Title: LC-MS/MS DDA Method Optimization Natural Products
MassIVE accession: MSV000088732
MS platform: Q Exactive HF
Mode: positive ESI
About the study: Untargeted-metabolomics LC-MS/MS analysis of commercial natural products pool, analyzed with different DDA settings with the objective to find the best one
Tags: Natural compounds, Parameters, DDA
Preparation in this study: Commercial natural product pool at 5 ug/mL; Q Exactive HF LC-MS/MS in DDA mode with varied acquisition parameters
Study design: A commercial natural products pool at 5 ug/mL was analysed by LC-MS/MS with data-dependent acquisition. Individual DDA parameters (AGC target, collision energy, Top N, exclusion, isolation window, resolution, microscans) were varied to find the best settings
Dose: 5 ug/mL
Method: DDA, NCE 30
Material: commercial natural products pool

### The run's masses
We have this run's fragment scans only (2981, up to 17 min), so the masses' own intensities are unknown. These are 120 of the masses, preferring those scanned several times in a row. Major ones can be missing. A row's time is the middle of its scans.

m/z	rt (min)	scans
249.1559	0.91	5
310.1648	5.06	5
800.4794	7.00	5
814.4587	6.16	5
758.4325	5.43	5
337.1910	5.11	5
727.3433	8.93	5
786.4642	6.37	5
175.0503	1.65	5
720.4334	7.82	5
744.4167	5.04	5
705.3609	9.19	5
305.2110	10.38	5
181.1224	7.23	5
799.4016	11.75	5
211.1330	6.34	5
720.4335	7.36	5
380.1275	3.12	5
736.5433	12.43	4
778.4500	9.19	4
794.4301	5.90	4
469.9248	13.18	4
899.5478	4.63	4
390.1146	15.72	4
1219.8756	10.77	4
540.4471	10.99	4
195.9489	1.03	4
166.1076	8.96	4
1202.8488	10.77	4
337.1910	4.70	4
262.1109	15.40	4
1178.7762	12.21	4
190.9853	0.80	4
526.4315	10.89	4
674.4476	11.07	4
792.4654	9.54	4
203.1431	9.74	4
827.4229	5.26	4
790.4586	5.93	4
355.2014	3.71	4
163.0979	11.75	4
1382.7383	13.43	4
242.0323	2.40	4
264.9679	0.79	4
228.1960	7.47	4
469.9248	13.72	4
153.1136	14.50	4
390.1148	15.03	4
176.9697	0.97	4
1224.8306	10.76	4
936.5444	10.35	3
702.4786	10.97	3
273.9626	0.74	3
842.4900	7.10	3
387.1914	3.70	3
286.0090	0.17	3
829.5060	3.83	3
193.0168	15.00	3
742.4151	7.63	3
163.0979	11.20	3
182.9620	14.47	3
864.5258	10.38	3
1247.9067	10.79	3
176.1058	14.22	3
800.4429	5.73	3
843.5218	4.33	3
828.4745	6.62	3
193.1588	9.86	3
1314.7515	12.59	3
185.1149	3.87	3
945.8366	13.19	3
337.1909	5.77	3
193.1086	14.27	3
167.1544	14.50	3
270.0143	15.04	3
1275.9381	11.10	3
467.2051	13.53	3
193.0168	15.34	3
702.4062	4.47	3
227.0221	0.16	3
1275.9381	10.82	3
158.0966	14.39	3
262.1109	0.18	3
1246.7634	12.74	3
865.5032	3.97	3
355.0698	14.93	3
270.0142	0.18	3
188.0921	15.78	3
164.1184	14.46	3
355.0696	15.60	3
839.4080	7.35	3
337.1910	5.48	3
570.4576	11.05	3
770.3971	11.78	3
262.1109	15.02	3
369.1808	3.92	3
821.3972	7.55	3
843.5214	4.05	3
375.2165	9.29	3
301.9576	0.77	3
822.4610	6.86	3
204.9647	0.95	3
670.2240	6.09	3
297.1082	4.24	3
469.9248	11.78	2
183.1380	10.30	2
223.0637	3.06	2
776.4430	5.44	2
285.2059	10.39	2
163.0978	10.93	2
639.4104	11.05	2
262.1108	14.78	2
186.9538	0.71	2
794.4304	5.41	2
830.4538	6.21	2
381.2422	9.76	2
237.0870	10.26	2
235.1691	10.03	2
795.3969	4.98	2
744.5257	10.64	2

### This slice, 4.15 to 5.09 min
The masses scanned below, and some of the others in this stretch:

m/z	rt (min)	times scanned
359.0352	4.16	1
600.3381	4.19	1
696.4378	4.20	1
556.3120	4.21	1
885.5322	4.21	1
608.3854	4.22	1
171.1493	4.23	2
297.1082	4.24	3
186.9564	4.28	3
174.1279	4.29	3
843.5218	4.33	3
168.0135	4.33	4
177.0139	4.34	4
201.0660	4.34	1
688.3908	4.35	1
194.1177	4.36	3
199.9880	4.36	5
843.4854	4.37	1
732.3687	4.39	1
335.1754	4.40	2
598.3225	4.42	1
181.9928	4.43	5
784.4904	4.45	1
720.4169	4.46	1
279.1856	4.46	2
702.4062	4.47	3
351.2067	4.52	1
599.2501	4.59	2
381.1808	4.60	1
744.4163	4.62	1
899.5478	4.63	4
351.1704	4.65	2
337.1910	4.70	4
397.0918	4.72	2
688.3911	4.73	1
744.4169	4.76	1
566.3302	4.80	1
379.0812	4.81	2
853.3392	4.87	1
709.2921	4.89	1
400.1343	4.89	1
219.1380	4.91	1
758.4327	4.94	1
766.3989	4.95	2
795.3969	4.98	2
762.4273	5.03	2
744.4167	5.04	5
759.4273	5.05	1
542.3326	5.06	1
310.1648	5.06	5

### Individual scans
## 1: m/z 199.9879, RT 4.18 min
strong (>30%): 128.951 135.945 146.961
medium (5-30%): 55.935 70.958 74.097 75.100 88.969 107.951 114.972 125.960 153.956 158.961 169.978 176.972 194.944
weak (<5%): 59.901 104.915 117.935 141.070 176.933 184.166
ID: Likely inorganic or metal-containing ion. (p = 0.80)

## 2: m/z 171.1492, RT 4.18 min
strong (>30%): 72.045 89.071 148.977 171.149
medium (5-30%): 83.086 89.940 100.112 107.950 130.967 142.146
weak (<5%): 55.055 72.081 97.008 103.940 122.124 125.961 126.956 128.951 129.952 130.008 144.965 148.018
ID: [M+H]+ of C9H18N2O; best candidate, uncertain: 3-Cyclohexyl-1,1-dimethylurea, CN(C)C(=O)NC1CCCCC1. (p = 0.59).
Chance of each structure for C9H18N2O [M+H]+:
  3-Cyclohexyl-1,1-dimethylurea, CN(C)C(=O)NC1CCCCC1 (59%)
  not listed (41%)

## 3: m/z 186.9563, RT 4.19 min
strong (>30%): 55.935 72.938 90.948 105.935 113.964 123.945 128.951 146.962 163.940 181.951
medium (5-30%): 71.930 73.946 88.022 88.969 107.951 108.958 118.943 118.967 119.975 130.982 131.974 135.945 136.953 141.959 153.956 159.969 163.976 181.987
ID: Likely inorganic or metal-containing ion. (p = 0.80)

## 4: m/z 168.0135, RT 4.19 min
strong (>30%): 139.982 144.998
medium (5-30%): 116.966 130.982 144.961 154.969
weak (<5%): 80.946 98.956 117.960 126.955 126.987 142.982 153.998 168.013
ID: Likely inorganic or metal-containing ion. (p = 0.80)

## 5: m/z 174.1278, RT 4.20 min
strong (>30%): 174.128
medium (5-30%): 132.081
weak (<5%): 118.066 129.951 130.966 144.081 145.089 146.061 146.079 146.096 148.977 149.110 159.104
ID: Likely 2,2,4-Trimethyl-1,2-dihydroquinoline, CC1=CC(C)(C)Nc2ccccc21 (C12H15N, [M+H]+). (p = 0.88). Likely class: Quinolines and derivatives.
Chance of each structure for C12H15N [M+H]+:
  2,2,4-Trimethyl-1,2-dihydroquinoline, CC1=CC(C)(C)Nc2ccccc21 (88%)
  not listed (12%)

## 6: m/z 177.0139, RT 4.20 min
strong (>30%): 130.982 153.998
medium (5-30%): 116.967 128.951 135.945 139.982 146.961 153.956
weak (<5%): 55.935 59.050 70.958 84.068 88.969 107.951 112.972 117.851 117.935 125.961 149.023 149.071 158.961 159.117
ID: Likely inorganic or metal-containing ion. (p = 0.80)

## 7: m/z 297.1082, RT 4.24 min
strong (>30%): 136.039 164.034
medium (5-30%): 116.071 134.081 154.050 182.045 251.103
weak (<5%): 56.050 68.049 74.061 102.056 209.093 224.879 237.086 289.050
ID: Likely COC(=O)C(NC(=O)c1cccc(NC=O)c1O)C(C)O (C13H16N2O6, [M+H]+). (p = 0.82). Likely class: Benzene and substituted derivatives.
Chance of each structure for C13H16N2O6 [M+H]+:
  COC(=O)C(NC(=O)c1cccc(NC=O)c1O)C(C)O (82%)
  not listed (18%)

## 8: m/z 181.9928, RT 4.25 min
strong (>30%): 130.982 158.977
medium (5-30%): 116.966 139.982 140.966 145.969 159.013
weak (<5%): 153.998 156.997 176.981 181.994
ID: Likely inorganic or metal-containing ion. (p = 0.80)

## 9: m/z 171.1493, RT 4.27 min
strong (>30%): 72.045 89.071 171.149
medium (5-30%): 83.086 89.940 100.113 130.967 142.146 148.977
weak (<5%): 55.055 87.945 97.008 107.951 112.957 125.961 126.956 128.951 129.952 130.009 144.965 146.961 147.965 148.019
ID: Fragment formulas: 89.071 C3H9N2O+, 83.086 C6H11+, 72.045 C3H6NO+. [M+H]+ of C9H18N2O; best candidate, uncertain: 3-Cyclohexyl-1,1-dimethylurea, CN(C)C(=O)NC1CCCCC1. (p = 0.58).
Chance of each structure for C9H18N2O [M+H]+:
  3-Cyclohexyl-1,1-dimethylurea, CN(C)C(=O)NC1CCCCC1 (58%)
  not listed (42%)

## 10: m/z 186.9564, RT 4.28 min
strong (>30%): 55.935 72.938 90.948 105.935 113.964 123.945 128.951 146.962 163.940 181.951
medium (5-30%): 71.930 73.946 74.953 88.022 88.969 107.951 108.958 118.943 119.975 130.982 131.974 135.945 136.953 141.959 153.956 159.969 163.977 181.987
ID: Likely inorganic or metal-containing ion. (p = 0.80)

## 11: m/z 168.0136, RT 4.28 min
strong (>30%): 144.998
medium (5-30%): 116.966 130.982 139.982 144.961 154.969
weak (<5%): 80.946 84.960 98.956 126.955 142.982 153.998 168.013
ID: Likely inorganic or metal-containing ion. (p = 0.80)

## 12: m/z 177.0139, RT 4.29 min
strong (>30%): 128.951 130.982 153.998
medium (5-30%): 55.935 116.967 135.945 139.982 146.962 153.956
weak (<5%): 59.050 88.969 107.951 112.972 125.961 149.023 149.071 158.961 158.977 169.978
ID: Likely inorganic or metal-containing ion. (p = 0.80)

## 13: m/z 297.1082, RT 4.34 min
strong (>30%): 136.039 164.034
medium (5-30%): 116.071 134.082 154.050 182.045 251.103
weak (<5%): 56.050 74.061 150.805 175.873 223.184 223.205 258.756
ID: Likely COC(=O)C(NC(=O)c1cccc(NC=O)c1O)C(C)O (C13H16N2O6, [M+H]+). (p = 0.82). Likely class: Benzene and substituted derivatives.
Chance of each structure for C13H16N2O6 [M+H]+:
  COC(=O)C(NC(=O)c1cccc(NC=O)c1O)C(C)O (82%)
  not listed (18%)

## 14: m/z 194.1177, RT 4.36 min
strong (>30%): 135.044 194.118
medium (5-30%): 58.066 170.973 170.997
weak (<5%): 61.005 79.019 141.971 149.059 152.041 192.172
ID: C11H16NO2+; most likely C11H15NO2 as [M+H]+. No structure assigned. This scan alone may not settle the call. (p = 0.76)

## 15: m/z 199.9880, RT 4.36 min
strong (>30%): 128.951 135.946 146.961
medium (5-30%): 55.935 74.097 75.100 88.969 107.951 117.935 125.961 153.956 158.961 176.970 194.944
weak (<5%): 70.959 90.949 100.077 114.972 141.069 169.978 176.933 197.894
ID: Likely inorganic or metal-containing ion. (p = 0.80)

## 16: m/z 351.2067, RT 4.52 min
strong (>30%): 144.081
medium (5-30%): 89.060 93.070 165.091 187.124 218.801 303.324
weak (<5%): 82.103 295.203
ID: The ion is C22H27N2O2+. (p = 0.99)

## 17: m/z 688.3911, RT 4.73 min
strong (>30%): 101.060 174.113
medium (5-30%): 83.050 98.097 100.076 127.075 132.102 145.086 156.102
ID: The ion is C34H58NO13+. (p = 0.98) Likely class: Organooxygen compounds.

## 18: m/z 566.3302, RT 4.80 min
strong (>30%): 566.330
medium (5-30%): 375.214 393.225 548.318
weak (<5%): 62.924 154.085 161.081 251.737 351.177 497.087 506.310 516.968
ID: Fragment formulas: 548.318 C28H47NNaO8+, 393.225 C20H34NaO6+, 375.214 C20H32NaO5+. C28H49NNaO9+; most likely C28H49NO9 as [M+Na]+. No structure assigned. (p = 0.94)

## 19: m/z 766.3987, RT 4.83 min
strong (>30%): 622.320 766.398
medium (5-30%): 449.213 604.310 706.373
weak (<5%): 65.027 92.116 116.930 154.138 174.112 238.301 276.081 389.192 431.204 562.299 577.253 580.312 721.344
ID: Fragments: 622.320 C30H49NNaO11+, 604.310 C30H47NNaO10+, 562.299 C28H45NNaO9+. C37H61NNaO14+; most likely C37H61NO14 as [M+Na]+. No structure assigned. (p = 0.98). Likely class: Organooxygen compounds.
Chance of each structure for C37H61NO14 [M+Na]+:
  COC1C(OC(C)=O)CC(=O)OC(C)CC=CC=CC(O)C(C)CC(CC=O)C1OC1OC(C)C(OC2CC(C)(O)C(O)C(C)O2)C(N(C)C)C1O (43%)
  COC1C(O)CC(=O)OC(C)CC=CC=CC(OC(C)=O)C(C)CC(CC=O)C1OC1OC(C)C(OC2CC(C)(O)C(O)C(C)O2)C(N(C)C)C1O (16%)
  COC1C(OC(C)=O)CC(=O)OC(C)CC=CC=CC(O)C(C)CC(C(C)=O)C1OC1OC(C)C(OC2CC(C)(O)C(O)C(C)O2)C(N(C)C)C1O (3%)
  not listed (38%)

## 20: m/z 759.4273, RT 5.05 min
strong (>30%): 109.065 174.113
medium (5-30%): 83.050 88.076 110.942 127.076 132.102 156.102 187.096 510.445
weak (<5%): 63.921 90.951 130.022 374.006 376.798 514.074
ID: Peaks explained: 174.113 C8H16NO3+, 109.065 C7H9O+. The ion is C37H63N2O14+. (p = 0.90) Likely class: Organooxygen compounds.

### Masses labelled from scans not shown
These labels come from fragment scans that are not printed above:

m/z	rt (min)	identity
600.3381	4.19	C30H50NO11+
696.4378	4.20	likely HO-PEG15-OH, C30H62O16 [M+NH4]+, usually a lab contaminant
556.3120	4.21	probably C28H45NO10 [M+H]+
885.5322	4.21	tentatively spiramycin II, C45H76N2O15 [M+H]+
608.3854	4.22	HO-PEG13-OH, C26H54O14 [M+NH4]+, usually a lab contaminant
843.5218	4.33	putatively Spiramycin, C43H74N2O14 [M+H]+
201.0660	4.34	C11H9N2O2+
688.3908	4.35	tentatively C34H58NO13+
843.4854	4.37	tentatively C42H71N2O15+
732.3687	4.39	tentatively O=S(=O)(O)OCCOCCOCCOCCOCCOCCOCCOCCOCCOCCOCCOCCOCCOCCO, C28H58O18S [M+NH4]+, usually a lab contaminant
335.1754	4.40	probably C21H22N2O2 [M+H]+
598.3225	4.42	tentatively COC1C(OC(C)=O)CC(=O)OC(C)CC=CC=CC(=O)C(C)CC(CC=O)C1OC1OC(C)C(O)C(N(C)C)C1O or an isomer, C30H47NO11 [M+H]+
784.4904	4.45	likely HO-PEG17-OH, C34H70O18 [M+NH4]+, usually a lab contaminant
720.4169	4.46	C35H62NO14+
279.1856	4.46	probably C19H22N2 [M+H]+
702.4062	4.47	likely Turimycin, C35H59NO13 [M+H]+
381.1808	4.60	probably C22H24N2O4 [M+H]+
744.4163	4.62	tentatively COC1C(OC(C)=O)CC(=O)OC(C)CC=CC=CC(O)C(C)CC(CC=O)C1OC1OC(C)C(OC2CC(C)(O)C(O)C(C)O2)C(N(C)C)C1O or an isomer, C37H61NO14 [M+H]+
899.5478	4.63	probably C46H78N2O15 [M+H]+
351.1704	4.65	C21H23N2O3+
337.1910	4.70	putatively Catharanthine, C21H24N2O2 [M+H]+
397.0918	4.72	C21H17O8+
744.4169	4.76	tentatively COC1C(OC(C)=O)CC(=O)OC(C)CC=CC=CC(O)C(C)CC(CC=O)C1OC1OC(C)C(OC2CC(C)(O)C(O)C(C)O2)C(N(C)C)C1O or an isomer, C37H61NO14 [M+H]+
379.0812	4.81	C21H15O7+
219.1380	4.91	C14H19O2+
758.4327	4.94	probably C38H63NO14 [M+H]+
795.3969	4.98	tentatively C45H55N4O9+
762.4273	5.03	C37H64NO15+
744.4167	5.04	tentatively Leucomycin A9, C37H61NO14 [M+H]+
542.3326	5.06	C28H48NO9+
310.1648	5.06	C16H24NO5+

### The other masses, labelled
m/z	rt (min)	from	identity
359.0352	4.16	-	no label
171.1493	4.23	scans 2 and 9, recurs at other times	tentatively 3-Cyclohexyl-1,1-dimethylurea, C9H18N2O [M+H]+ (perhaps background, or a peak's tail)
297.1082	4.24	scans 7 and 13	likely COC(=O)C(NC(=O)c1cccc(NC=O)c1O)C(C)O, C13H16N2O6 [M+H]+
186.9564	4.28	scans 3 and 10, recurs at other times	probably an inorganic or metal-containing ion (perhaps background, or a peak's tail)
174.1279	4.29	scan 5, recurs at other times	likely 2,2,4-Trimethyl-1,2-dihydroquinoline, C12H15N [M+H]+, usually a lab contaminant (perhaps background, or a peak's tail)
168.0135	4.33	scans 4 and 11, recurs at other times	probably an inorganic or metal-containing ion (perhaps background, or a peak's tail)
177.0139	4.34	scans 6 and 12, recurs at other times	probably an inorganic or metal-containing ion (perhaps background, or a peak's tail)
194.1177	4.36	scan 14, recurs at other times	probably C11H15NO2 [M+H]+ (perhaps background, or a peak's tail)
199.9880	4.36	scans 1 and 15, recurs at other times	probably an inorganic or metal-containing ion (perhaps background, or a peak's tail)
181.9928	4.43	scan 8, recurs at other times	probably an inorganic or metal-containing ion (perhaps background, or a peak's tail)
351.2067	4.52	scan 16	C22H27N2O2+
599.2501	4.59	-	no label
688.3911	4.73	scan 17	C34H58NO13+
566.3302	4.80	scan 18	probably C28H49NO9 [M+Na]+
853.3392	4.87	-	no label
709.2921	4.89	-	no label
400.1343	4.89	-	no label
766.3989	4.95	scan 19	probably C37H61NO14 [M+Na]+
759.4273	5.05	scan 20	C37H63N2O14+